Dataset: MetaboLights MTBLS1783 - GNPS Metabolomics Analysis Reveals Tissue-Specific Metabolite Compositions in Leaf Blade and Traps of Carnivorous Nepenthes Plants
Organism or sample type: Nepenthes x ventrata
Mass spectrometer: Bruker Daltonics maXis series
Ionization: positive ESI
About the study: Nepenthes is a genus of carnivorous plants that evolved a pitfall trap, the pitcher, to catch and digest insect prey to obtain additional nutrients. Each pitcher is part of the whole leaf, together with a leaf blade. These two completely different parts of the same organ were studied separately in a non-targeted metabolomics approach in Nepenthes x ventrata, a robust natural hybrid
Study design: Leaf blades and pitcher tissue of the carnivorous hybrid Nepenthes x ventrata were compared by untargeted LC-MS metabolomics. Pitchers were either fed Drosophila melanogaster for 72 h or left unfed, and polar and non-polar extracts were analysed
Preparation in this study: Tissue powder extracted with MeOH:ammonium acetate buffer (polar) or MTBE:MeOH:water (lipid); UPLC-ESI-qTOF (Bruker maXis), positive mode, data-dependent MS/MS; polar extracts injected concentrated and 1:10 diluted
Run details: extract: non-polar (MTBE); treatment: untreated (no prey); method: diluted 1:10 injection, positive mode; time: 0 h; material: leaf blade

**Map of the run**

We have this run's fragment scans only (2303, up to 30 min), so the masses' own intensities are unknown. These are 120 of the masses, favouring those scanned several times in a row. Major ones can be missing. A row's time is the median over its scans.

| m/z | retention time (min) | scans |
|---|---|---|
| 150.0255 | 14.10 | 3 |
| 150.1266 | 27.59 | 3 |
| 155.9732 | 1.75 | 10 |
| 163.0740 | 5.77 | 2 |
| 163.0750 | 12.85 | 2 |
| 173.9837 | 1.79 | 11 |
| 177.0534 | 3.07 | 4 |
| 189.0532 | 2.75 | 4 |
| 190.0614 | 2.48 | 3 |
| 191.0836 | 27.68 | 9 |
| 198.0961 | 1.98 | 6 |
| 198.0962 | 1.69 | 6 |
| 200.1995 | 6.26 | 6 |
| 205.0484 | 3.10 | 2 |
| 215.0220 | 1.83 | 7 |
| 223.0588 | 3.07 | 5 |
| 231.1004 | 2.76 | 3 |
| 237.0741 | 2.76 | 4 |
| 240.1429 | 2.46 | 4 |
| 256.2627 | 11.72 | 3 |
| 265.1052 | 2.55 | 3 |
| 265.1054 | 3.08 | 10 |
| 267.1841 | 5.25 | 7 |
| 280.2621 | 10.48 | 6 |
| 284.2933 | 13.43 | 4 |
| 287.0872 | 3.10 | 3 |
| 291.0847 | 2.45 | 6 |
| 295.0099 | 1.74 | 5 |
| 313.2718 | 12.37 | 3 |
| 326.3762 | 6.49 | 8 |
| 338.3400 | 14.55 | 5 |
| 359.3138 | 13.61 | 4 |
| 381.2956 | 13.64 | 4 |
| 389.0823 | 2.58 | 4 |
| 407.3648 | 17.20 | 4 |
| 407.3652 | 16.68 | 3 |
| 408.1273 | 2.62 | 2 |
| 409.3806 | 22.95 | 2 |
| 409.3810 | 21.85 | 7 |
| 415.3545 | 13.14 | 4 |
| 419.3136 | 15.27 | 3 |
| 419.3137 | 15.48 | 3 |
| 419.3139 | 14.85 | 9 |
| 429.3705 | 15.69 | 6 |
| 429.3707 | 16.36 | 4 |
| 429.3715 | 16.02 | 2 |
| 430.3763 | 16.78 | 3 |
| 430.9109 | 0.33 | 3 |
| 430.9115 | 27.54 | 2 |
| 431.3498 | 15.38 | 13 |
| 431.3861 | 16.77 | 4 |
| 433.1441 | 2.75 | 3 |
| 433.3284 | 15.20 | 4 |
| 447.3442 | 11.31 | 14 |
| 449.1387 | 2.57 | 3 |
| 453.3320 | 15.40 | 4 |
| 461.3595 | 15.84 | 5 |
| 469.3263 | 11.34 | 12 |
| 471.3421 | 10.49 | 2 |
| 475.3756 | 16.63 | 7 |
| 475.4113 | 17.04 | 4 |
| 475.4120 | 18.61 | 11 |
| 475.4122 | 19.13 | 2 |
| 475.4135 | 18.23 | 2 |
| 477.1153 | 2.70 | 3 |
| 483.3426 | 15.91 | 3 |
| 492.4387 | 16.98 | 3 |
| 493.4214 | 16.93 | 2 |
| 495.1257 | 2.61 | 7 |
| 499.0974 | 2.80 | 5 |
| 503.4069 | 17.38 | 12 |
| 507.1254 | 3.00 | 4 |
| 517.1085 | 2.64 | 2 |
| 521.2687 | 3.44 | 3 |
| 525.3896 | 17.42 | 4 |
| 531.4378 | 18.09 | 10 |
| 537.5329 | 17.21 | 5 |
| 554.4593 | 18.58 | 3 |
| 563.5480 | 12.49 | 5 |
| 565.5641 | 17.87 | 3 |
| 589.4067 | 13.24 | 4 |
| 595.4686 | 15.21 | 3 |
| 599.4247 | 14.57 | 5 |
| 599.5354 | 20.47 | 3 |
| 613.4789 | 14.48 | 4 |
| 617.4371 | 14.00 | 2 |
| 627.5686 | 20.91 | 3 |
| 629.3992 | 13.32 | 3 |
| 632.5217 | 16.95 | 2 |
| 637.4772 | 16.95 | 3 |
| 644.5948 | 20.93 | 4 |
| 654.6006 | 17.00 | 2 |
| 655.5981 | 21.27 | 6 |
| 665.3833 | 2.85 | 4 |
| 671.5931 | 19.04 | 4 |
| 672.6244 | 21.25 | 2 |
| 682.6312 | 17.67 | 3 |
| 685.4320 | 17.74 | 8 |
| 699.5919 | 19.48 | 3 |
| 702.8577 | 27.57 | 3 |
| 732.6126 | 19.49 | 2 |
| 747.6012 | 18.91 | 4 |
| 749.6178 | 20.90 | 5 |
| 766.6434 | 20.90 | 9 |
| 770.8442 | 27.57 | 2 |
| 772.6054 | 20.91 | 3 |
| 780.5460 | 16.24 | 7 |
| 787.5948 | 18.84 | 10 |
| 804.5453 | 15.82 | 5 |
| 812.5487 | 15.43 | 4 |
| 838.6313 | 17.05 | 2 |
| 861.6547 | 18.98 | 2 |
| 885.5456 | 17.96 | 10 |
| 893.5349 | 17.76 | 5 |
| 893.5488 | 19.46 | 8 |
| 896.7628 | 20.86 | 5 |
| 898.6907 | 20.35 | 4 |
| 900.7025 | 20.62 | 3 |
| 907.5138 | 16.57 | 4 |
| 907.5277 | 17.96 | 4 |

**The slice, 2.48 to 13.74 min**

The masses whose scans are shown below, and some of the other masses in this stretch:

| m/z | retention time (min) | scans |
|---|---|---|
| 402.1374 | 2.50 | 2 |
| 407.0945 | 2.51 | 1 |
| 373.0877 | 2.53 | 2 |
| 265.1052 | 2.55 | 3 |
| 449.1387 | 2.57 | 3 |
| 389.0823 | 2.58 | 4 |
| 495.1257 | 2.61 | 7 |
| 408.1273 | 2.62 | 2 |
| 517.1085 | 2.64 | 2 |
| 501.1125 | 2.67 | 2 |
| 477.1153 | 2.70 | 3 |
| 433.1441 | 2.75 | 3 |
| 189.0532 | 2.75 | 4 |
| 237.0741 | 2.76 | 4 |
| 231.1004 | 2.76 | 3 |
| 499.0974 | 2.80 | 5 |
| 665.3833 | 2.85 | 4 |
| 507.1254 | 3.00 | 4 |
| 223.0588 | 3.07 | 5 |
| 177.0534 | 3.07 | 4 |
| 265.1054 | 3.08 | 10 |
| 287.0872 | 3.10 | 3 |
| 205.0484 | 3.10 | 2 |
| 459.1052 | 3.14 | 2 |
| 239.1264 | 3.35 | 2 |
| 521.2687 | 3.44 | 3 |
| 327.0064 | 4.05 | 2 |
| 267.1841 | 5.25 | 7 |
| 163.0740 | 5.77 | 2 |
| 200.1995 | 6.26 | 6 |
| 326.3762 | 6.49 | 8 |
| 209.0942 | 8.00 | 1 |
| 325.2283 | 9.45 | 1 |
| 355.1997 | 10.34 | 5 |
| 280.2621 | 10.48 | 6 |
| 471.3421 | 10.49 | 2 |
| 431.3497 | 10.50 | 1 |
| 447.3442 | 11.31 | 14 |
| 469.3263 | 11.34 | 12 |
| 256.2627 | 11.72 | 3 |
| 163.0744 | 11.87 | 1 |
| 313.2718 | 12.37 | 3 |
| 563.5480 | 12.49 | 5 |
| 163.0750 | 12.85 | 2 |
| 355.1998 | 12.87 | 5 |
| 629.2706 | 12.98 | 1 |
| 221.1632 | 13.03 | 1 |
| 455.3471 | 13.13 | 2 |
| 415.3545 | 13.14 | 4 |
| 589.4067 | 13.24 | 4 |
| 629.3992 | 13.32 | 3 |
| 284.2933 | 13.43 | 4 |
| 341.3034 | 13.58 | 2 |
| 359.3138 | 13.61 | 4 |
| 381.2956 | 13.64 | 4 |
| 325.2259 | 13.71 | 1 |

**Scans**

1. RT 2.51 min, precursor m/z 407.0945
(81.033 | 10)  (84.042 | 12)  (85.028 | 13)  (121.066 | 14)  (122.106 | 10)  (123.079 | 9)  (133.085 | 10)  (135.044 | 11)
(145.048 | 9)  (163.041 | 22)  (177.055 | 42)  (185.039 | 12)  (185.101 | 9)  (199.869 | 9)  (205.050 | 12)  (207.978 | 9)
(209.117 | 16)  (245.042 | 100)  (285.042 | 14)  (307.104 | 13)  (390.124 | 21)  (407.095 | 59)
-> Tentative composition C17H20NaO10+. A better scan would help confirm this. Estimated probability 0.70.
Fragment ions:
- 407.095 C17H20NaO10+ precursor
- 245.042 C11H10NaO5+
- 209.117 C12H17O3+
- 205.050 C11H9O4+
- 177.055 C10H9O3+
- 135.044 C8H7O2+
- 133.085 C6H13O3+
- 123.079 C8H11O+
- 121.066 C8H9O+
- 85.028 C4H5O2+
- 81.033 C5H5O+

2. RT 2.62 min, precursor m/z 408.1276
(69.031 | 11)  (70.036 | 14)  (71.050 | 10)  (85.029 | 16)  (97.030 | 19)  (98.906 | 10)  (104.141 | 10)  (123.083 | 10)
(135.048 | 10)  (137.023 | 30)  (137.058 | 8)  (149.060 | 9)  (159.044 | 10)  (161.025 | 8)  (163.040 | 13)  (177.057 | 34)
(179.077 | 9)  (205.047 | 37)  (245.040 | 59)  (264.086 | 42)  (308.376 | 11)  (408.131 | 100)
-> Tentative composition C19H22NO9+.

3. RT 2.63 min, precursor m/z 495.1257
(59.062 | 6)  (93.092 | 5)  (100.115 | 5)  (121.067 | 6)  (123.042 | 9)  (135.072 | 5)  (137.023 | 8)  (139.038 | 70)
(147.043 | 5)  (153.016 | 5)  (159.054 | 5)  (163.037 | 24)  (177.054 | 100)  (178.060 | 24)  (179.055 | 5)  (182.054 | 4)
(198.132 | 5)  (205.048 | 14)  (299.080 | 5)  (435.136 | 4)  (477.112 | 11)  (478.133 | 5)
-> Tentative composition C26H23O10+. Estimated probability 0.59.
Fragment ions:
- 205.048 C11H9O4+
- 179.055 C6H11O6+
- 177.054 C10H9O3+
- 147.043 C9H7O2+
- 139.038 C7H7O3+
- 137.023 C7H5O3+

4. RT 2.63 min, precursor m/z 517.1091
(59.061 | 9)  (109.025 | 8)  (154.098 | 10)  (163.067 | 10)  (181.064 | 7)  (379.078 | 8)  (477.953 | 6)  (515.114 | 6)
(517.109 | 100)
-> Tentative composition C26H22NaO10+. This ion alone may not settle the call. Estimated probability 0.75.
Fragment ions:
- 517.109 C26H22NaO10+ precursor
- 181.064 C13H9O+
- 109.025 C4H6NaO2+

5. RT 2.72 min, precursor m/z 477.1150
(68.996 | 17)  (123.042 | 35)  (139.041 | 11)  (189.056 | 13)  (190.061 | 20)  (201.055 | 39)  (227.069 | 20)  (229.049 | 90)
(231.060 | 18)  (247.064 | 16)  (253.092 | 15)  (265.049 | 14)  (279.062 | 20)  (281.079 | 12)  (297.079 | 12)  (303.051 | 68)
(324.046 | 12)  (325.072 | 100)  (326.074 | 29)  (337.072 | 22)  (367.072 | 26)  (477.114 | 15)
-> Tentative composition C26H21O9+. Estimated probability 0.58.
Fragment ions:
- 477.114 C26H21O9+ precursor
- 337.072 C19H13O6+
- 325.072 C18H13O6+
- 324.046 C14H12O9+•
- 303.051 C15H11O7+
- 281.079 C17H13O4+
- 265.049 C16H9O4+
- 229.049 C13H9O4+
- 227.069 C14H11O3+
- 201.055 C12H9O3+
- 190.061 C11H10O3+•
- 189.056 C11H9O3+
- 68.996 C3HO2+

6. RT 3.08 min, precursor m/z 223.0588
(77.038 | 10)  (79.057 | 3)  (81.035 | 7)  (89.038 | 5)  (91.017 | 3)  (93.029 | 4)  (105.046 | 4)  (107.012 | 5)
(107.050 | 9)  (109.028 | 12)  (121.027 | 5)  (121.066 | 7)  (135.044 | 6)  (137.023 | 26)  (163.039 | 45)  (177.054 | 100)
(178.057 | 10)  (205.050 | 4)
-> Ion C11H11O5+, likely [M+H]+ of C11H10O5; structure open. Estimated probability 0.95.
Fragment ions:
- 177.054 C10H9O3+
- 163.039 C9H7O3+
- 137.023 C7H5O3+
- 135.044 C8H7O2+
- 121.066 C8H9O+
- 121.027 C7H5O2+
- 109.028 C6H5O2+
- 89.038 C7H5+
- 81.035 C5H5O+
- 77.038 C6H5+

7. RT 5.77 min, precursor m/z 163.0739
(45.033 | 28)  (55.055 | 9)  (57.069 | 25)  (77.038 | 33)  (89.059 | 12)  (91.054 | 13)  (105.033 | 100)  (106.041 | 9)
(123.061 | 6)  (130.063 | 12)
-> Tentative composition C10H11O2+. A better scan would help confirm this. Estimated probability 0.84.
Fragment ions:
- 105.033 C7H5O+
- 91.054 C7H7+
- 77.038 C6H5+
- 55.055 C4H7+
- 45.033 C2H5O+

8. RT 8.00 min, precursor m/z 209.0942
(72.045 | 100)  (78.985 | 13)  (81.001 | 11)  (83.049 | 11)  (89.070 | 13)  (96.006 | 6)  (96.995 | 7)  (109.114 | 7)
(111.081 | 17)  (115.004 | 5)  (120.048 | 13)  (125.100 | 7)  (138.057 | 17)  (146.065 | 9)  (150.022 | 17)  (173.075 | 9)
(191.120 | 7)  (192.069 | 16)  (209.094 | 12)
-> Ion C7H17N2O3S+, likely [M+H]+ of C7H16N2O3S; structure open. Estimated probability 0.93.
Fragment ions:
- 209.094 C7H17N2O3S+ precursor
- 192.069 C7H14NO3S+
- 173.075 C7H13N2OS+
- 150.022 C4H8NO3S+
- 120.048 C4H10NOS+
- 111.081 C7H11O+
- 96.995 CH5O3S+
- 89.070 C3H9N2O+
- 83.049 C5H7O+
- 81.001 CH5O2S+
- 78.985 CH3O2S+
- 72.045 C3H6NO+

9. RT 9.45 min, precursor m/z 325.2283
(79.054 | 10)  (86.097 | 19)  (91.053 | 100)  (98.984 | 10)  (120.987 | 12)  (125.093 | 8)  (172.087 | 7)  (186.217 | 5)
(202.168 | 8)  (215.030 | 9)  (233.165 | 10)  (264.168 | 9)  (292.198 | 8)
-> Likely Denatonium, CC[N+](CC)(CC(=O)Nc1c(C)cccc1C)Cc1ccccc1 (C21H29N2O, [M]+). Estimated probability 0.83. Likely class: Carboxylic acids and derivatives.
Fragment ions:
- 233.165 C14H21N2O+
- 91.053 C7H7+ benzyl/tropylium
- 86.097 C5H12N+
- 79.054 C6H7+ from *c1ccccc1
Ranked candidates for C21H29N2O [M]+:
- Denatonium, CC[N+](CC)(CC(=O)Nc1c(C)cccc1C)Cc1ccccc1 (83%)
- other (17%)

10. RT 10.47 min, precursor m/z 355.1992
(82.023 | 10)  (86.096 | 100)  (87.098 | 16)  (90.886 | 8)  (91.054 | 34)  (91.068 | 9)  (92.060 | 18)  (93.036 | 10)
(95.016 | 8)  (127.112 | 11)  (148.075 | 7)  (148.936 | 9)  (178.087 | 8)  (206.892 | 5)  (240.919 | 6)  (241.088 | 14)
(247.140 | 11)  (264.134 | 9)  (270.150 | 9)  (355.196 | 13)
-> The ion is C21H27N2O3+. Estimated probability 0.94.
Fragment ions:
- 270.150 C17H20NO2+
- 241.088 C18H11N+•
- 148.075 C9H10NO+
- 127.112 C8H15O+
- 91.054 C7H7+
- 86.096 C5H12N+

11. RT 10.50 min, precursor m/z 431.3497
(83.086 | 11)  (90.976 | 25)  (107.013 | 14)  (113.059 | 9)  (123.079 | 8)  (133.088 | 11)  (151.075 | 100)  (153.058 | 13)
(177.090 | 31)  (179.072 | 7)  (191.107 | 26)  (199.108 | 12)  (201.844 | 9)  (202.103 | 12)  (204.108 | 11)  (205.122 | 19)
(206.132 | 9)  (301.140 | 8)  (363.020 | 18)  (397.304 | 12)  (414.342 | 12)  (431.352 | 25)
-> Tentative composition C28H47O3+. Estimated probability 0.82.
Fragment ions:
- 431.352 C28H47O3+ precursor
- 205.122 C13H17O2+
- 191.107 C12H15O2+
- 177.090 C11H13O2+
- 151.075 C9H11O2+
- 113.059 C6H9O2+
- 83.086 C6H11+

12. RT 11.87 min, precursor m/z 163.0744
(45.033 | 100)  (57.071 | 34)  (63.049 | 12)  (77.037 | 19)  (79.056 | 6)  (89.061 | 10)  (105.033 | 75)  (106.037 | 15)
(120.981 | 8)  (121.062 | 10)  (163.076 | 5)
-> Tentative composition C10H11O2+. The call may need more than this one scan. Estimated probability 0.68.
Fragment ions:
- 163.076 C10H11O2+ precursor
- 105.033 C7H5O+
- 45.033 C2H5O+
Ranked candidates for C10H10O2 [M+H]+:
- Benzoylacetone, CC(=O)CC(=O)c1ccccc1 (22%)
- Allyl benzoate, C=CCOC(=O)c1ccccc1 (9%)
- cyclopropyl benzoate, O=C(OC1CC1)c1ccccc1 (3%)
- other (66%)

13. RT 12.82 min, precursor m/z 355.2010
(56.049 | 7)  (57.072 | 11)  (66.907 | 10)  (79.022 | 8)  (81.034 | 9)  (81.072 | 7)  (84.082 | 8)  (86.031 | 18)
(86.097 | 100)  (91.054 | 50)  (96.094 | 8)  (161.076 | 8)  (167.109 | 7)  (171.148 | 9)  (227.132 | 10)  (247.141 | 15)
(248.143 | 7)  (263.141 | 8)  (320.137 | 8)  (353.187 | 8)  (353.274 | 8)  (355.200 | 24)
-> Tentative composition C21H27N2O3+. A better scan would help confirm this. Estimated probability 0.88.
Fragment ions:
- 355.200 C21H27N2O3+ precursor
- 263.141 C19H19O+
- 171.148 C9H19N2O+
- 91.054 C7H7+
- 86.097 C5H12N+
- 84.082 C5H10N+
- 81.034 C5H5O+
- 56.049 C3H6N+

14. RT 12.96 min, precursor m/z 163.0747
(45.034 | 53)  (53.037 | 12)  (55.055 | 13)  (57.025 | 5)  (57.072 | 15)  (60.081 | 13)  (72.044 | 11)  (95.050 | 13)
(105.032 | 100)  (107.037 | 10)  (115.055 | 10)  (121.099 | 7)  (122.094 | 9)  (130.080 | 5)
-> Ion C10H11O2+, likely [M+H]+ of C10H10O2; structure open. Estimated probability 0.83.
Fragment ions:
- 115.055 C9H7+
- 105.032 C7H5O+
- 95.050 C6H7O+
- 55.055 C4H7+
- 53.037 C4H5+
- 45.034 C2H5O+
Ranked candidates for C10H10O2 [M+H]+:
- Benzoylacetone, CC(=O)CC(=O)c1ccccc1 (18%)
- Allyl benzoate, C=CCOC(=O)c1ccccc1 (14%)
- cyclopropyl benzoate, O=C(OC1CC1)c1ccccc1 (4%)
- other (64%)

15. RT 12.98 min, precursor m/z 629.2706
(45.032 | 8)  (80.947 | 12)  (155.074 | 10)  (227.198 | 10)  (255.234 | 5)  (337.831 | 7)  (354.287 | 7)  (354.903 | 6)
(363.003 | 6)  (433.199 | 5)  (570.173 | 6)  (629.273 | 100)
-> Tentative composition C36H38N4NaO5+. This ion alone may not settle the call.

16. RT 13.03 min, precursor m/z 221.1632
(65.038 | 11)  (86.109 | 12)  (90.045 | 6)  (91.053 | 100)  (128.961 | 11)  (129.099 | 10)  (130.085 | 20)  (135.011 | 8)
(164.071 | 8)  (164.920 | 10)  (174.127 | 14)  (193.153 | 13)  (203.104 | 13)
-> Ion C13H21N2O+, likely [M+H]+ of C13H20N2O; structure open. Estimated probability 0.80.
Fragment ions:
- 174.127 C12H16N+
- 91.053 C7H7+
- 65.038 C5H5+
Ranked candidates for C13H20N2O [M+H]+:
- 4-(aminomethyl)-1-benzylpiperidin-4-ol, NCC1(O)CCN(Cc2ccccc2)CC1 (8%)
- CC1NCCN(Cc2ccccc2)CC1O (in silico) (6%)
- CC1(O)CCN(Cc2ccccc2)CC1N (in silico) (3%)
- other (83%)

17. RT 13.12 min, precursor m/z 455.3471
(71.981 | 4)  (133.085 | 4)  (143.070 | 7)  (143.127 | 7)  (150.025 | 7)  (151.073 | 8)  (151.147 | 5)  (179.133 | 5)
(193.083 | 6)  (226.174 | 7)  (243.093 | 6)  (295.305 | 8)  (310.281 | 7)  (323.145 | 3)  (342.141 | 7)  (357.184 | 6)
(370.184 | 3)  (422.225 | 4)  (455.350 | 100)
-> The ion is C28H48NaO3+. This ion alone may not settle the call.

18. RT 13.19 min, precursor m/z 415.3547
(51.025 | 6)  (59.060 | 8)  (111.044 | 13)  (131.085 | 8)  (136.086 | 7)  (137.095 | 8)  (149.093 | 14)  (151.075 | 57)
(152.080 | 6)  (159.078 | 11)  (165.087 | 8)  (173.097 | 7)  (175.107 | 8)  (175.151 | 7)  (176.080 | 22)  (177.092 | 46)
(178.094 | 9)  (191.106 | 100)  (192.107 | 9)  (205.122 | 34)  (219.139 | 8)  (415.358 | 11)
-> Tentative composition C28H47O2+. Estimated probability 0.55.
Fragment ions:
- 415.358 C28H47O2+ precursor
- 205.122 C13H17O2+
- 191.106 C12H15O2+
- 177.092 C11H13O2+
- 151.075 C9H11O2+
- 137.095 C9H13O+
- 131.085 C10H11+
- 111.044 C6H7O2+
Ranked candidates for C28H46O2 [M+H]+:
- CC(=CCC1=CC(=O)C(C)=C(C)C1=O)CCCC(C)CCCC(C)CCCC(C)C (9%)
- CC(C)=CCCC(C)CCCC(C)CCCC1(C)CCc2cc(O)c(C)c(C)c2O1 (8%)
- other (83%)

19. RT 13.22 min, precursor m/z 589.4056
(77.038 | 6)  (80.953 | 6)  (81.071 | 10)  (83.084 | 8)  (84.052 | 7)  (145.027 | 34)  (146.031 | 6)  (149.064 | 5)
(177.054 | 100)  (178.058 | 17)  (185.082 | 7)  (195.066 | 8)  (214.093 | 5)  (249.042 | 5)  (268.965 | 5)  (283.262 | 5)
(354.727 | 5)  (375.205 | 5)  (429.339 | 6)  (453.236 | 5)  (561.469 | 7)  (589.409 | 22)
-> Tentative composition C35H57O7+. A better scan would help confirm this. Estimated probability 0.79.
Fragment ions:
- 589.409 C35H57O7+ precursor
- 283.262 C18H35O2+
- 185.082 C9H13O4+
- 177.054 C10H9O3+
- 81.071 C6H9+
- 77.038 C6H5+
Ranked candidates for C35H56O7 [M+H]+:
- COc1cc(C=CC(=O)OCC2COC(=O)CCCCCCCCCCCCCCCCCCCCCO2)ccc1O (29%)
- other (71%)

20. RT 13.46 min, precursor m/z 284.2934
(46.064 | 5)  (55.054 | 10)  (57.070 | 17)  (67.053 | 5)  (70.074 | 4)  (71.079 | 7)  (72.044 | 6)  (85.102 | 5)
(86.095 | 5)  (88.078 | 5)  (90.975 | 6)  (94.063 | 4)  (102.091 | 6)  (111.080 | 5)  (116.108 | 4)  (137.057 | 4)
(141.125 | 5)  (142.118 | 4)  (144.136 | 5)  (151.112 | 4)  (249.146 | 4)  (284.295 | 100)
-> The ion is C18H38NO+.

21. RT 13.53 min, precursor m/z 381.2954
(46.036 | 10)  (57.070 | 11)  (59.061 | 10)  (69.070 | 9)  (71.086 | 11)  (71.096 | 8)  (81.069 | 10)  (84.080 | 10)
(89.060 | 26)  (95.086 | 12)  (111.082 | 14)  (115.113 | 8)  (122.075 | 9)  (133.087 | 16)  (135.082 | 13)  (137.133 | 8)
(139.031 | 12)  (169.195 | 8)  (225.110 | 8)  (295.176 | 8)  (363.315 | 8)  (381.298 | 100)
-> Small ions: 169.195 C12H25+, 137.133 C10H17+, 115.113 C7H15O+, 95.086 C7H11+, 89.060 C4H9O2+, 84.080 C5H10N+, 81.069 C6H9+, 71.086 C5H11+, 69.070 C5H9+, 59.061 C2H7N2+, 57.070 C4H9+. Often a marker: 89.060 (polyethylene glycol unit), 84.080 (lysine or pipecolate immonium); isomers are possible.

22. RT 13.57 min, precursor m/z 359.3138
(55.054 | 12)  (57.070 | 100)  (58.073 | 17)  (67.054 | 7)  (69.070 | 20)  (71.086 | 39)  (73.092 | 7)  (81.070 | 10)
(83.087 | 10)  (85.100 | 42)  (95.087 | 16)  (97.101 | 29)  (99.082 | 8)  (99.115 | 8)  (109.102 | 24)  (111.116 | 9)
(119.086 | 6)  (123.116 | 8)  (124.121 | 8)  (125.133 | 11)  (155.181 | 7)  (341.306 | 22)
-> C21H42O4, [M+H]+: MG 18:0 or an isomer (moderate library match). Branching and the place of the chain on the backbone are not determined. Compound class: monoacylglycerol.
Fragment ions:
- 341.306 C21H41O3+
- 123.116 C9H15+
- 111.116 C8H15+
- 97.101 C7H13+
- 85.100 C6H13+
- 81.070 C6H9+
- 71.086 C5H11+
- 69.070 C5H9+
- 67.054 C5H7+
- 57.070 C4H9+
- 55.054 C4H7+

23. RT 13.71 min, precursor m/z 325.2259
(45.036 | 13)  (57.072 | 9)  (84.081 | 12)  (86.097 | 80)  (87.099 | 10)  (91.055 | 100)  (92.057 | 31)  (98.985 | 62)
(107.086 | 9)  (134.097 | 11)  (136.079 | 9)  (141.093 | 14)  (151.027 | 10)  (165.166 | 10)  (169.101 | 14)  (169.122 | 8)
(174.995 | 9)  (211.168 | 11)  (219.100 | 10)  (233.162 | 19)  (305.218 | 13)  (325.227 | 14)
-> The ion is C21H29N2O+. A better scan would help confirm this. Estimated probability 0.97.
Fragment ions:
- 325.227 C21H29N2O+ precursor
- 169.101 C13H13+
- 134.097 C9H12N+
- 107.086 C8H11+
- 91.055 C7H7+
- 86.097 C5H12N+
- 84.081 C5H10N+

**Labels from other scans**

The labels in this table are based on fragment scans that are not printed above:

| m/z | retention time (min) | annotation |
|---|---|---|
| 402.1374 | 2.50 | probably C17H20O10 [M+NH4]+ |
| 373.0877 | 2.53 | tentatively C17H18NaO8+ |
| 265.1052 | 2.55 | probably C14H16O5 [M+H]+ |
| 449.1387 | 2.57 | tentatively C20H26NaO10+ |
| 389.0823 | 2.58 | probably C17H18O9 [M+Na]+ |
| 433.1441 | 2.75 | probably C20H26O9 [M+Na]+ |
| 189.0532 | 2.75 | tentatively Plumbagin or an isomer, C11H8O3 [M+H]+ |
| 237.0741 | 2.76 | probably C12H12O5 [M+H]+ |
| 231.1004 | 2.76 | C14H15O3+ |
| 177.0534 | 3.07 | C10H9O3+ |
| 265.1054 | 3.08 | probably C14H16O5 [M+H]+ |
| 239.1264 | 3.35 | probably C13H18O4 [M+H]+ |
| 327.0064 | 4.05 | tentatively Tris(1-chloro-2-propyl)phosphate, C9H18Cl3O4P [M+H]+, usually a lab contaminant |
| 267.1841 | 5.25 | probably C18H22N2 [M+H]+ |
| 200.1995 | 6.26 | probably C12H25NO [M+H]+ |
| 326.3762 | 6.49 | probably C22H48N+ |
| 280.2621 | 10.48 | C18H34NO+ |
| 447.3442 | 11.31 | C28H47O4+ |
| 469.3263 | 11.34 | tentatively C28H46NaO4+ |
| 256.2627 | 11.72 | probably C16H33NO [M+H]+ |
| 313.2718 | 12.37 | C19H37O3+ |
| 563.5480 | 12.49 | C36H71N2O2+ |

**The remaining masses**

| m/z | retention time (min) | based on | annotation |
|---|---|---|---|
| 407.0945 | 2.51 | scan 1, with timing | probably [M+Na]+ of the molecule that gives 402.1374 (C17H20O10) |
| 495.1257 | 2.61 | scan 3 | tentatively C26H23O10+ |
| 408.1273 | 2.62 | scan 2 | tentatively C19H22NO9+ |
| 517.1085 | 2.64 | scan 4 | tentatively C26H22NaO10+ |
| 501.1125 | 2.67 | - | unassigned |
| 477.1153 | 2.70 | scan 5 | tentatively C26H21O9+ |
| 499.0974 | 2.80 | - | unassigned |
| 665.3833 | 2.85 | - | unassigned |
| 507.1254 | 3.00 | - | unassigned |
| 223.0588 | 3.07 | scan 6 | probably C11H10O5 [M+H]+ |
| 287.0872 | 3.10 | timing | probably [M+Na]+ of the molecule that gives 265.1054 (C14H16O5) |
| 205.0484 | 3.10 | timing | probably [M+H-H2O]+ of the molecule that gives 223.0588 (C11H10O5) |
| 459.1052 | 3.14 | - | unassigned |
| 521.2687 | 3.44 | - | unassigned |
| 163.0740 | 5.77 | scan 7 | tentatively C10H11O2+ |
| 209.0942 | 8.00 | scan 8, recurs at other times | probably C7H16N2O3S [M+H]+ (perhaps background, or a peak's tail) |
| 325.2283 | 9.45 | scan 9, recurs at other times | likely Denatonium, C21H29N2O [M]+, usually a lab contaminant (perhaps background, or a peak's tail) |
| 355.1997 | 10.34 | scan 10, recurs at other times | C21H27N2O3+ (perhaps background, or a peak's tail) |
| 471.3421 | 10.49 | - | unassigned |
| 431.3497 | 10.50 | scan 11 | tentatively C28H47O3+ |
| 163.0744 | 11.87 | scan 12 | tentatively C10H11O2+ |
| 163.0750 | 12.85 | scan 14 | probably C10H10O2 [M+H]+ |
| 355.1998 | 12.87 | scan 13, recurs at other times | tentatively C21H27N2O3+ (perhaps background, or a peak's tail) |
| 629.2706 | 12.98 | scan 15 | tentatively C36H38N4NaO5+ |
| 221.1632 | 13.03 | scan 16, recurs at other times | probably C13H20N2O [M+H]+ (perhaps background, or a peak's tail) |
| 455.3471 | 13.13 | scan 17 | probably C28H48NaO3+ |
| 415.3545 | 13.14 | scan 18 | tentatively C28H47O2+ |
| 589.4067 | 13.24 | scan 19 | tentatively C35H57O7+ |
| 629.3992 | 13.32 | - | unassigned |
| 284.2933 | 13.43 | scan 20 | probably C18H38NO+ |
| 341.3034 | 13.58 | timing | probably [M+H-H2O]+ of the molecule that gives 359.3138 (tentatively MG 18:0 or an isomer) |
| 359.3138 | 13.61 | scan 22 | tentatively MG 18:0 or an isomer, C21H42O4 [M+H]+ |
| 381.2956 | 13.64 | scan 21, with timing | probably [M+Na]+ of the molecule that gives 359.3138 (tentatively MG 18:0 or an isomer) |
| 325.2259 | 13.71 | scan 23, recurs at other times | probably C21H29N2O+ (perhaps background, or a peak's tail) |

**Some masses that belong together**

- At 2.50 min, 2 masses probably come from one molecule, C17H20O10: 402.1374 [M+NH4]+ and 407.0945 [M+Na]+.
- At 3.07 min, 2 masses probably come from one molecule, C11H10O5: 223.0588 [M+H]+ and 205.0484 [M+H-H2O]+.
- At 3.08 min, 2 masses probably come from one molecule, C14H16O5: 265.1054 [M+H]+ and 287.0872 [M+Na]+.
- At 13.61 min, 3 masses probably come from one molecule, tentatively MG 18:0 or an isomer (C21H42O4): 359.3138 [M+H]+, 381.2956 [M+Na]+ and 341.3034 [M+H-H2O]+.